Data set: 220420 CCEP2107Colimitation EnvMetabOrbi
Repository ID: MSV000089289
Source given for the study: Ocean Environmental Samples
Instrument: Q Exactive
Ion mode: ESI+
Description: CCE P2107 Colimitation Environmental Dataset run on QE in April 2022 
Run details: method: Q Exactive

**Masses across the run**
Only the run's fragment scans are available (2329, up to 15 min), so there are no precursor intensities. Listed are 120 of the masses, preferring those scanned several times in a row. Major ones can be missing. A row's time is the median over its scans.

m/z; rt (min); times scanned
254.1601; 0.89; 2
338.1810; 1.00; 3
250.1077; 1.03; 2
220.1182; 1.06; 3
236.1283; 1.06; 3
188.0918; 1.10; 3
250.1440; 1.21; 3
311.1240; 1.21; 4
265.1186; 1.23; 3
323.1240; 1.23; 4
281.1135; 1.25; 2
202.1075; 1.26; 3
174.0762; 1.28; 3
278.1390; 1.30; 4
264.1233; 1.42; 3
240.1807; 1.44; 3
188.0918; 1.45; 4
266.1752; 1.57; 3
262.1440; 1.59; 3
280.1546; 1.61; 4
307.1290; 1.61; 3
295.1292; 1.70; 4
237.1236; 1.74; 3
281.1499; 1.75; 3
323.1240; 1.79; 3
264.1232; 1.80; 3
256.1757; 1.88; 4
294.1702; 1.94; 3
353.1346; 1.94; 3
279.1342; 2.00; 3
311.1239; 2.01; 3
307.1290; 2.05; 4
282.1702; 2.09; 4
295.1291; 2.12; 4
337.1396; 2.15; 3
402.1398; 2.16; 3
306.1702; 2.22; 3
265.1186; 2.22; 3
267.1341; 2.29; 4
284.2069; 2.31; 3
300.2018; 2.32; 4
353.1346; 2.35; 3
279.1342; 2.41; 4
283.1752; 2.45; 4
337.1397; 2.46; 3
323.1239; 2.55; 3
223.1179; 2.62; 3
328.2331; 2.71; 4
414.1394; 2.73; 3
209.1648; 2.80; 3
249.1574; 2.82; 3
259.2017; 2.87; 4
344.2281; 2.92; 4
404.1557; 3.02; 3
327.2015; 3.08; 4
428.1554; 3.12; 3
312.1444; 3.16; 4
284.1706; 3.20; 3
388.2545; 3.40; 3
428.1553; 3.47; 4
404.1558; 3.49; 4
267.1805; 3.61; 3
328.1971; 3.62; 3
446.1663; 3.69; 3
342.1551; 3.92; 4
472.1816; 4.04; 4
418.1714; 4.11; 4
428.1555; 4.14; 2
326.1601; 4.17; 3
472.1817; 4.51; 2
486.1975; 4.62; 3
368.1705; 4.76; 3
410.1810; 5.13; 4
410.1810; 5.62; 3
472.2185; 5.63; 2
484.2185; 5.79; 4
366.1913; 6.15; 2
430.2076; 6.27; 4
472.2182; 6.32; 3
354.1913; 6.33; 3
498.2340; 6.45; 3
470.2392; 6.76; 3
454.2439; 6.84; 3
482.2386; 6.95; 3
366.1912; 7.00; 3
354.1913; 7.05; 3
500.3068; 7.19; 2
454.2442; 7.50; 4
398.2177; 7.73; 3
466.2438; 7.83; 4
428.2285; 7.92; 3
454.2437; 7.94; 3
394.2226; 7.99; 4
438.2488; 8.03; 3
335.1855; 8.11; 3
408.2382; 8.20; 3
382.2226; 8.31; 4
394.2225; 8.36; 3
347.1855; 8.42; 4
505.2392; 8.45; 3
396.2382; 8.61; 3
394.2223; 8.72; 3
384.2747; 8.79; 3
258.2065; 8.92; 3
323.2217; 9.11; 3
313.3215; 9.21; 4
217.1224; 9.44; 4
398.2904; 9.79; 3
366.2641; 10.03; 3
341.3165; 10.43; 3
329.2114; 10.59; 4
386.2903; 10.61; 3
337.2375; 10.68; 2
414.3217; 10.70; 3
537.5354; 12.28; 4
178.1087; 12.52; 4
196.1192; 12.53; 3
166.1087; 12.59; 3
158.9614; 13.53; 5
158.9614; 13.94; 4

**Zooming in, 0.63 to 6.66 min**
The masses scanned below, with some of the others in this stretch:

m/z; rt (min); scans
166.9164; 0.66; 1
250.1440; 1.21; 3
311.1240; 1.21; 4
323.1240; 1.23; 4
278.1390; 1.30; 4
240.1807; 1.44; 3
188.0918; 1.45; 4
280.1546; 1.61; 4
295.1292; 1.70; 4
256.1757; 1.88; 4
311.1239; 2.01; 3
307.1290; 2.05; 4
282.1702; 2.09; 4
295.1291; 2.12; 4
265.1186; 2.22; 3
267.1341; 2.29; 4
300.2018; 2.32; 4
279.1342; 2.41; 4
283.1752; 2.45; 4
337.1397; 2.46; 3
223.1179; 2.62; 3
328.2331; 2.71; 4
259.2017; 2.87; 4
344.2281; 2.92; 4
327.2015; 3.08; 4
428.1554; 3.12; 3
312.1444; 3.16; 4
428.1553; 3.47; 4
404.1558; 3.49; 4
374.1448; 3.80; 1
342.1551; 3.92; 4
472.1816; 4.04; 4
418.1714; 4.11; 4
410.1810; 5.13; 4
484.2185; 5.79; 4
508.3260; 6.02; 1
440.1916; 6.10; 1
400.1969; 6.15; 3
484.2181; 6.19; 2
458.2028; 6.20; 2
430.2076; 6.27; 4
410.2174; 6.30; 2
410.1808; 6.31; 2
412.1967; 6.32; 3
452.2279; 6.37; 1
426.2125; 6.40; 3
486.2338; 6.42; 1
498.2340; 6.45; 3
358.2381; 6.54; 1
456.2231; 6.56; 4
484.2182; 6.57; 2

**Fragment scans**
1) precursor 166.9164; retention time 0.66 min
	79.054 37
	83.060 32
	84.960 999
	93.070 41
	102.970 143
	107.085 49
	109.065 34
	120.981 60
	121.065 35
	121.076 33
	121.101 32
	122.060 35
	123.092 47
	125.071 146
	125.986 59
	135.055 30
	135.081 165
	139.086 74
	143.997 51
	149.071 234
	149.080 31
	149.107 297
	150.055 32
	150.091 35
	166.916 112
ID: No formula scored well. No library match.

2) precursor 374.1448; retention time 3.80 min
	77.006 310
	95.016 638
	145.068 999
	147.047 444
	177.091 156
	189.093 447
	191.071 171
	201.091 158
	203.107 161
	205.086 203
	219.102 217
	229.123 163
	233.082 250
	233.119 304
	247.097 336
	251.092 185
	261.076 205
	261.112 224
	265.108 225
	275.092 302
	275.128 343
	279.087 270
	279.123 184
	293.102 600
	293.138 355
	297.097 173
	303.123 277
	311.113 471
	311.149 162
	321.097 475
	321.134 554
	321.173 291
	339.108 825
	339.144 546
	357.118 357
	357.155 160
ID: Ion C16H24NO9+, likely [M+NH4]+ of C16H20O9; structure open. A better scan would help confirm this.
Fragment ions:
- 357.118 C16H21O9+ (loss of NH3)
- 339.108 C16H19O8+ (loss of H2O + NH3)
- 321.097 C16H17O7+ (loss of 2 H2O + NH3)
- 311.113 C15H19O7+ (loss of CH5NO2)
- 297.097 C14H17O7+ (loss of C2H7NO2)
- 293.102 C15H17O6+
- 279.123 C15H19O5+ (loss of CH5NO4)
- 279.087 C14H15O6+
- 275.092 C15H15O5+
- 265.108 C14H17O5+
- 261.112 C15H17O4+
- 261.076 C14H13O5+
- 251.092 C13H15O5+
- 247.097 C14H15O4+
- 233.082 C13H13O4+
- 229.123 C15H17O2+
- 219.102 C13H15O3+
- 205.086 C12H13O3+
- 203.107 C13H15O2+
- 201.091 C13H13O2+
- 191.071 C11H11O3+
- 177.091 C11H13O2+

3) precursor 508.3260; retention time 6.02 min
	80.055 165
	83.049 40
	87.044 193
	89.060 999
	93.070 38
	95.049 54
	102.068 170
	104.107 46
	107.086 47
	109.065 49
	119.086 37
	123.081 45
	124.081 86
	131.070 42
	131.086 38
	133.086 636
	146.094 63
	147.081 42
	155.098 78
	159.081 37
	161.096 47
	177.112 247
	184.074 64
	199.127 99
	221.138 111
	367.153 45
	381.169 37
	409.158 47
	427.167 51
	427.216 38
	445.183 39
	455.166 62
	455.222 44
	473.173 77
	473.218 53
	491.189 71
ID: Ion formula probably C28H46NO7+. A better scan would help confirm this.
Fragment ions:
- 161.096 C11H13O+
- 147.081 C10H11O+
- 131.070 C6H11O3+
- 123.081 C8H11O+
- 109.065 C7H9O+
- 107.086 C8H11+
- 104.107 C5H14NO+
- 95.049 C6H7O+
- 87.044 C4H7O2+

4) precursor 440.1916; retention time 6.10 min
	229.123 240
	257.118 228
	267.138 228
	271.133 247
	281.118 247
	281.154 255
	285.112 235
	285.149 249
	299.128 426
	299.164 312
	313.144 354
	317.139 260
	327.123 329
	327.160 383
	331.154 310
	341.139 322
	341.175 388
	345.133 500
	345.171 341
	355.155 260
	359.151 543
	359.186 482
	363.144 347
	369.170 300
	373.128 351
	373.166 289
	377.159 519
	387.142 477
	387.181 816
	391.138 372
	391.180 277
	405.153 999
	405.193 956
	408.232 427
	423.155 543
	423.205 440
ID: Ion C21H30NO9+, likely [M+NH4]+ of C21H26O9; structure open.
Fragment ions:
- 391.138 C20H23O8+
- 377.159 C20H25O7+ (loss of CH5NO2)
- 373.128 C20H21O7+
- 363.144 C19H23O7+ (loss of C2H7NO2)
- 345.171 C20H25O5+ (loss of CH5NO4)
- 345.133 C19H21O6+
- 341.139 C20H21O5+
- 331.154 C19H23O5+
- 327.160 C20H23O4+
- 327.123 C19H19O5+
- 317.139 C18H21O5+
- 313.144 C19H21O4+
- 299.164 C19H23O3+
- 299.128 C18H19O4+
- 285.149 C18H21O3+
- 281.154 C19H21O2+
- 281.118 C18H17O3+
- 271.133 C17H19O3+
- 267.138 C18H19O2+
- 257.118 C16H17O3+
- 229.123 C15H17O2+

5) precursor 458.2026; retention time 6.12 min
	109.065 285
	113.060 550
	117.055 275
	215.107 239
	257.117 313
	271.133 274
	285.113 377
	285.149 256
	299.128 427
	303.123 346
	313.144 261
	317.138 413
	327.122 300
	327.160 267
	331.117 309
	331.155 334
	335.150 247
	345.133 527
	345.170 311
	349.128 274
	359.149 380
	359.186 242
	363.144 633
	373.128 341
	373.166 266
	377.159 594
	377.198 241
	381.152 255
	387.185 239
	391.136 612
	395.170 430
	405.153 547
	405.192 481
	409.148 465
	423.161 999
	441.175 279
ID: Ion C21H32NO10+, likely [M+NH4]+ of C21H28O10; structure open.
Fragment ions:
- 441.175 C21H29O10+ (loss of NH3)
- 395.170 C20H27O8+ (loss of CH5NO2)
- 377.159 C20H25O7+
- 373.128 C20H21O7+
- 363.144 C19H23O7+
- 359.149 C20H23O6+
- 349.128 C18H21O7+
- 345.170 C20H25O5+
- 345.133 C19H21O6+
- 335.150 C18H23O6+
- 331.155 C19H23O5+
- 331.117 C18H19O6+
- 327.160 C20H23O4+
- 327.122 C19H19O5+
- 317.138 C18H21O5+
- 313.144 C19H21O4+
- 299.128 C18H19O4+
- 285.149 C18H21O3+
- 215.107 C14H15O2+
- 117.055 C5H9O3+
- 113.060 C6H9O2+
- 109.065 C7H9O+

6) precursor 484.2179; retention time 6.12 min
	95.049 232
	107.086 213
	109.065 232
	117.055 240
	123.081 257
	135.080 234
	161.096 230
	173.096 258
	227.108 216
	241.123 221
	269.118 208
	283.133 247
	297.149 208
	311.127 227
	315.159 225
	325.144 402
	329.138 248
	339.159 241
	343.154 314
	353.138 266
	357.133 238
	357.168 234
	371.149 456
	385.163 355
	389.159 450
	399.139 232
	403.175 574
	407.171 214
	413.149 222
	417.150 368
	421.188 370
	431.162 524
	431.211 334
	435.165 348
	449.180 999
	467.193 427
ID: Composition C23H34NO10+; not identified further.
Fragment ions:
- 435.165 C22H27O9+
- 407.171 C21H27O8+ (loss of C2H7NO2)
- 403.175 C22H27O7+
- 389.159 C21H25O7+
- 371.149 C21H23O6+
- 357.133 C20H21O6+
- 353.138 C21H21O5+
- 343.154 C20H23O5+
- 339.159 C21H23O4+
- 325.144 C20H21O4+
- 315.159 C19H23O4+
- 241.123 C16H17O2+
- 227.108 C15H15O2+
- 173.096 C12H13O+
- 161.096 C11H13O+
- 135.080 C9H11O+
- 123.081 C8H11O+
- 117.055 C5H9O3+
- 109.065 C7H9O+
- 107.086 C8H11+
- 95.049 C6H7O+

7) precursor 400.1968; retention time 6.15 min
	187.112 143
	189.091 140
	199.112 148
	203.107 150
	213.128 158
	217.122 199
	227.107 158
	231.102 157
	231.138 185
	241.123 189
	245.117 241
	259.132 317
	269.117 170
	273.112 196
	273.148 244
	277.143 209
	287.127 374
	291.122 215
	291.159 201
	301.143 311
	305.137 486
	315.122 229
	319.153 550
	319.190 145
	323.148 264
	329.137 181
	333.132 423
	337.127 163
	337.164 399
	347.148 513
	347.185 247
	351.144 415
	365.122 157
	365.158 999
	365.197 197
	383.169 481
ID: Ion C19H30NO8+, likely [M+NH4]+ of C19H26O8; structure open.

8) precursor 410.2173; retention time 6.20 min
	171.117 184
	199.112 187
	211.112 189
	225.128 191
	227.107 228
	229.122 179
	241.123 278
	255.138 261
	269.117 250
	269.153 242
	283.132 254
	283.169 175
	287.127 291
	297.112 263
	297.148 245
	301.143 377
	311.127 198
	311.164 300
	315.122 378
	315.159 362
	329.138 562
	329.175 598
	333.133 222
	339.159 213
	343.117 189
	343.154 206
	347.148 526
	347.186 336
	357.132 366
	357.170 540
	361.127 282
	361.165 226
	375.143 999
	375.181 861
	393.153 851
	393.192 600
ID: Ion C21H32NO7+, likely [M+NH4]+ of C21H28O7; structure open.
Fragment ions:
- 393.192 C21H29O7+ (loss of NH3)
- 375.181 C21H27O6+ (loss of H2O + NH3)
- 361.165 C20H25O6+
- 357.170 C21H25O5+ (loss of 2 H2O + NH3)
- 347.186 C20H27O5+ (loss of CH5NO2)
- 343.154 C20H23O5+
- 339.159 C21H23O4+
- 333.133 C18H21O6+
- 329.175 C20H25O4+
- 315.159 C19H23O4+
- 315.122 C18H19O5+
- 311.164 C20H23O3+
- 311.127 C19H19O4+
- 301.143 C18H21O4+
- 297.148 C19H21O3+
- 297.112 C18H17O4+
- 283.169 C19H23O2+
- 283.132 C18H19O3+
- 269.153 C18H21O2+
- 229.122 C15H17O2+
- 225.128 C16H17O+
- 211.112 C15H15O+
- 199.112 C14H15O+
- 171.117 C13H15+

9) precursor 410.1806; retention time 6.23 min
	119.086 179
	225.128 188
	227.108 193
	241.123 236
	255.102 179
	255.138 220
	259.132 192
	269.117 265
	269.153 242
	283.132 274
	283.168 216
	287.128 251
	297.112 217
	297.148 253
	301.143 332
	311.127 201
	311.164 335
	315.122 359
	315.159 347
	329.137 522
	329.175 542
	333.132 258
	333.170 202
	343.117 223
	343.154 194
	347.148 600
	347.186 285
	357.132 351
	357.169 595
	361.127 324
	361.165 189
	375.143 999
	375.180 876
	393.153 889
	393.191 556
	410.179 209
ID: Ion C20H28NO8+, likely [M+NH4]+ of C20H24O8; structure open.

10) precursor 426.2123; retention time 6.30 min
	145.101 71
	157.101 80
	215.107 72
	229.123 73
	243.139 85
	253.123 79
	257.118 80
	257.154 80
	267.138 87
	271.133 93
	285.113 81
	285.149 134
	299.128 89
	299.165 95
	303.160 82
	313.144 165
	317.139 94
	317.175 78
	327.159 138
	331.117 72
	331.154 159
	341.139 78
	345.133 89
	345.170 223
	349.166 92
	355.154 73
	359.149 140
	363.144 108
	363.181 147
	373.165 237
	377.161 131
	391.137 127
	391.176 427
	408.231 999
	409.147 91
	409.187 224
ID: Ion C21H32NO8+, likely [M+NH4]+ of C21H28O8; structure open.
Fragment ions:
- 409.187 C21H29O8+ (loss of NH3)
- 391.176 C21H27O7+ (loss of H2O + NH3)
- 377.161 C20H25O7+
- 373.165 C21H25O6+ (loss of 2 H2O + NH3)
- 363.181 C20H27O6+ (loss of CH5NO2)
- 363.144 C19H23O7+
- 359.149 C20H23O6+
- 355.154 C21H23O5+
- 349.166 C19H25O6+ (loss of C2H7NO2)
- 345.170 C20H25O5+
- 345.133 C19H21O6+
- 341.139 C20H21O5+
- 331.154 C19H23O5+
- 331.117 C18H19O6+
- 327.159 C20H23O4+
- 317.175 C19H25O4+
- 317.139 C18H21O5+
- 313.144 C19H21O4+
- 303.160 C18H23O4+
- 299.165 C19H23O3+
- 299.128 C18H19O4+
- 285.149 C18H21O3+
- 267.138 C18H19O2+
- 257.154 C17H21O2+
- 243.139 C16H19O2+
- 229.123 C15H17O2+
- 215.107 C14H15O2+
- 157.101 C12H13+
- 145.101 C11H13+

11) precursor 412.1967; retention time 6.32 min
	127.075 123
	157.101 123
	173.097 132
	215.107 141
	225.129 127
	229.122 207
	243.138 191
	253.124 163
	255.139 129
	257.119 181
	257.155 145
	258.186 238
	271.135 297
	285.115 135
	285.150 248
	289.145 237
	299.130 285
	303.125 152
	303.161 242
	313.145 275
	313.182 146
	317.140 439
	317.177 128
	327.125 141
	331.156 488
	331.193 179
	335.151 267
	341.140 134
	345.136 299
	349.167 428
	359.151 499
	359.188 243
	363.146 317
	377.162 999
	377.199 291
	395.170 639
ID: Composition C20H30NO8+; not identified further. A better scan would help confirm this.

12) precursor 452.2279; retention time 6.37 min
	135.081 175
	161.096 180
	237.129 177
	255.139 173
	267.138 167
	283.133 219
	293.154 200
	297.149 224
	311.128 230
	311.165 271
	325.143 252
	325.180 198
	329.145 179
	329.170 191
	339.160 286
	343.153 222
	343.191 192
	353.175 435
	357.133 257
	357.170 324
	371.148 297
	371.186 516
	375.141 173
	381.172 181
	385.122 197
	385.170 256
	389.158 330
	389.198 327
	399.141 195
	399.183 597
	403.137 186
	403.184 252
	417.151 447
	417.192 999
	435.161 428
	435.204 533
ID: Ion C23H34NO8+, likely [M+NH4]+ of C23H30O8; structure open.

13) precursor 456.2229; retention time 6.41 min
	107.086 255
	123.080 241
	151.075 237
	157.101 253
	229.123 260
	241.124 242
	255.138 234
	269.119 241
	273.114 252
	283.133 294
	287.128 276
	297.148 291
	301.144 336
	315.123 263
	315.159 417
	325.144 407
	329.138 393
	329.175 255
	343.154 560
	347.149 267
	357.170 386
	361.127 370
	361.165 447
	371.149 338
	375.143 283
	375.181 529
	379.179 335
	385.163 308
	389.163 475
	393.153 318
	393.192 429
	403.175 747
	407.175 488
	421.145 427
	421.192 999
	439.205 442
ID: Ion C22H34NO9+, likely [M+NH4]+ of C22H30O9; structure open.
Fragment ions:
- 403.175 C22H27O7+ (loss of 2 H2O + NH3)
- 393.192 C21H29O7+ (loss of CH5NO2)
- 375.181 C21H27O6+
- 371.149 C21H23O6+
- 361.165 C20H25O6+
- 357.170 C21H25O5+
- 347.149 C19H23O6+
- 343.154 C20H23O5+
- 329.175 C20H25O4+
- 329.138 C19H21O5+
- 325.144 C20H21O4+
- 315.159 C19H23O4+
- 297.148 C19H21O3+
- 229.123 C15H17O2+
- 157.101 C12H13+
- 151.075 C9H11O2+
- 123.080 C8H11O+
- 107.086 C8H11+

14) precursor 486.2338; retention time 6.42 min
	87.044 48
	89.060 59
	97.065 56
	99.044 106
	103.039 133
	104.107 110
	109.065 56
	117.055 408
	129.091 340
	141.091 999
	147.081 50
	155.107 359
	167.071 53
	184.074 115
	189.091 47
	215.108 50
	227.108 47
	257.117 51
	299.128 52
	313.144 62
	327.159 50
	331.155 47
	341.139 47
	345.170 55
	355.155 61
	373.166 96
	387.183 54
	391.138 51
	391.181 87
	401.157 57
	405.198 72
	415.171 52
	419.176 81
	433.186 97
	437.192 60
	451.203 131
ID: Ion C23H36NO10+, likely [M+NH4]+ of C23H32O10; structure open.
Fragment ions:
- 433.186 C23H29O8+ (loss of 2 H2O + NH3)
- 355.155 C21H23O5+
- 345.170 C20H25O5+
- 341.139 C20H21O5+
- 327.159 C20H23O4+
- 257.117 C16H17O3+
- 215.108 C14H15O2+
- 189.091 C12H13O2+
- 167.071 C9H11O3+
- 155.107 C9H15O2+
- 147.081 C10H11O+
- 141.091 C8H13O2+
- 129.091 C7H13O2+
- 117.055 C5H9O3+
- 109.065 C7H9O+
- 103.039 C4H7O3+
- 99.044 C5H7O2+
- 97.065 C6H9O+
- 89.060 C4H9O2+
- 87.044 C4H7O2+

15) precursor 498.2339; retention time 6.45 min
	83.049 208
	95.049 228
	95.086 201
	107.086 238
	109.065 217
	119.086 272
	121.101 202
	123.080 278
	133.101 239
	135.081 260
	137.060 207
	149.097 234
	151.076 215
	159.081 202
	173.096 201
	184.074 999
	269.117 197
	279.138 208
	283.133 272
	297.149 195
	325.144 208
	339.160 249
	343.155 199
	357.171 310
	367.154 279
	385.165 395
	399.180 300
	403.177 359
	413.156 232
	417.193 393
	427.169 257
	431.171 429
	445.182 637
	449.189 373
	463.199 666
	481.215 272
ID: Fragments with one fitting formula: 151.076 C9H11O2+, 137.060 C8H9O2+, 135.081 C9H11O+, 133.101 C10H13+, 123.080 C8H11O+, 121.101 C9H13+, 119.086 C9H11+, 109.065 C7H9O+, 107.086 C8H11+, 95.086 C7H11+, 95.049 C6H7O+, 83.049 C5H7O+. No formula scored well. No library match.

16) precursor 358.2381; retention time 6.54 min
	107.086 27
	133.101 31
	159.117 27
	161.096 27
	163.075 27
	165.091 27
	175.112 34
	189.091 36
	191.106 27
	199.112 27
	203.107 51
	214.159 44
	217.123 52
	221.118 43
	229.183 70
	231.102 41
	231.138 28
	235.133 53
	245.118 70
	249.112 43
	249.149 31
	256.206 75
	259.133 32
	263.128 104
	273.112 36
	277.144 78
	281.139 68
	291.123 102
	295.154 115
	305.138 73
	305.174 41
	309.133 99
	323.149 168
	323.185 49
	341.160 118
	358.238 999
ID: Fragments with one fitting formula: 159.117 C12H15+, 133.101 C10H13+, 107.086 C8H11+. No formula scored well. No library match.

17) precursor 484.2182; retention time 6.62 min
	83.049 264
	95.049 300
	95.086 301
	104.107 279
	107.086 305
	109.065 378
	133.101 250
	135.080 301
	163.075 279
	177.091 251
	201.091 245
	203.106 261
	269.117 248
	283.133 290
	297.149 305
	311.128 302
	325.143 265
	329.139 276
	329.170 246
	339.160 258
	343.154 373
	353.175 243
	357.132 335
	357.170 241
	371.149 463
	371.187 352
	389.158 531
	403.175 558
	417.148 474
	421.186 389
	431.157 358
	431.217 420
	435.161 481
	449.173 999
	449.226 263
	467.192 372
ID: Composition C23H34NO10+; not identified further.
Fragment ions:
- 467.192 C23H31O10+ (loss of NH3)
- 421.186 C22H29O8+ (loss of CH5NO2)
- 403.175 C22H27O7+
- 371.187 C22H27O5+
- 371.149 C21H23O6+
- 357.170 C21H25O5+
- 353.175 C22H25O4+
- 343.154 C20H23O5+
- 339.160 C21H23O4+
- 325.143 C20H21O4+
- 203.106 C13H15O2+
- 201.091 C13H13O2+
- 177.091 C11H13O2+
- 163.075 C10H11O2+
- 135.080 C9H11O+
- 133.101 C10H13+
- 109.065 C7H9O+
- 107.086 C8H11+
- 95.086 C7H11+
- 95.049 C6H7O+
- 83.049 C5H7O+

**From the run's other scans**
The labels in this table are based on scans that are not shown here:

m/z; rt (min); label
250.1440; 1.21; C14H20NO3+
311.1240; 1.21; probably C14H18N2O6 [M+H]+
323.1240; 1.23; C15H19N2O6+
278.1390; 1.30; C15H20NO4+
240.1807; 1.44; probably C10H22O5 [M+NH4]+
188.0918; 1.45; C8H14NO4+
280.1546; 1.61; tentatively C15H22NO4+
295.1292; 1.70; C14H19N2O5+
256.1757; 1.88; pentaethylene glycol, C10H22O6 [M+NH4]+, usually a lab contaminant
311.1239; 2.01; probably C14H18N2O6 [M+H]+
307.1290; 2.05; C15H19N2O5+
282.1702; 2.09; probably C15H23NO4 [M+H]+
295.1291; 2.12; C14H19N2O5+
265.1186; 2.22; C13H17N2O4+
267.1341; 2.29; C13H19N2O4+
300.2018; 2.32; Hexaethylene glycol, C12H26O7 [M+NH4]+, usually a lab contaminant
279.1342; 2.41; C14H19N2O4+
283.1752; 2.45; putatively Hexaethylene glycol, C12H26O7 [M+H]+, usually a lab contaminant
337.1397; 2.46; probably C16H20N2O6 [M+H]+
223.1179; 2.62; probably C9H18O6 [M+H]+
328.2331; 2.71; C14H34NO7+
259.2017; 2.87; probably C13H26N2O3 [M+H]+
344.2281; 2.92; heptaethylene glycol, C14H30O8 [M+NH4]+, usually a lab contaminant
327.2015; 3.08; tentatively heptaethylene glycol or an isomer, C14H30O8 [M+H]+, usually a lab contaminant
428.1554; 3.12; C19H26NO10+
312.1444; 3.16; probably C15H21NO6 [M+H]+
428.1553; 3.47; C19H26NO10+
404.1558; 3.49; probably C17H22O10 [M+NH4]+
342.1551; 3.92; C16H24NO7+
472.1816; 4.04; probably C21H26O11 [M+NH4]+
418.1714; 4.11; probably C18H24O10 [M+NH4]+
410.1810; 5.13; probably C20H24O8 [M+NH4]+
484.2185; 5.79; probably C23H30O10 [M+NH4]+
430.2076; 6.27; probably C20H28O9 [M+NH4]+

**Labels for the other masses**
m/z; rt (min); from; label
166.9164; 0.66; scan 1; unknown
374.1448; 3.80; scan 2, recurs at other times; probably C16H20O9 [M+NH4]+ (perhaps background, or a peak's tail)
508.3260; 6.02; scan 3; tentatively C28H46NO7+
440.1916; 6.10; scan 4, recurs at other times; probably C21H26O9 [M+NH4]+ (perhaps background, or a peak's tail)
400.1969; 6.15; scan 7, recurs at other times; probably C19H26O8 [M+NH4]+ (perhaps background, or a peak's tail)
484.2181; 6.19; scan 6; C23H34NO10+
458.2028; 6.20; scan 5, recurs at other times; probably C21H28O10 [M+NH4]+ (perhaps background, or a peak's tail)
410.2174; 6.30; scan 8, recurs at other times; probably C21H28O7 [M+NH4]+ (perhaps background, or a peak's tail)
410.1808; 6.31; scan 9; probably C20H24O8 [M+NH4]+
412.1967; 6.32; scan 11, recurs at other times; probably C20H30NO8+ (perhaps background, or a peak's tail)
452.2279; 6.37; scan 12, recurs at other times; probably C23H30O8 [M+NH4]+ (perhaps background, or a peak's tail)
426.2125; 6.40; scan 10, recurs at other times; probably C21H28O8 [M+NH4]+ (perhaps background, or a peak's tail)
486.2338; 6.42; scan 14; probably C23H32O10 [M+NH4]+
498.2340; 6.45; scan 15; unknown
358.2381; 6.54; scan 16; unknown
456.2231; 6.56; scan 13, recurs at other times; probably C22H30O9 [M+NH4]+ (perhaps background, or a peak's tail)
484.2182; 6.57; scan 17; C23H34NO10+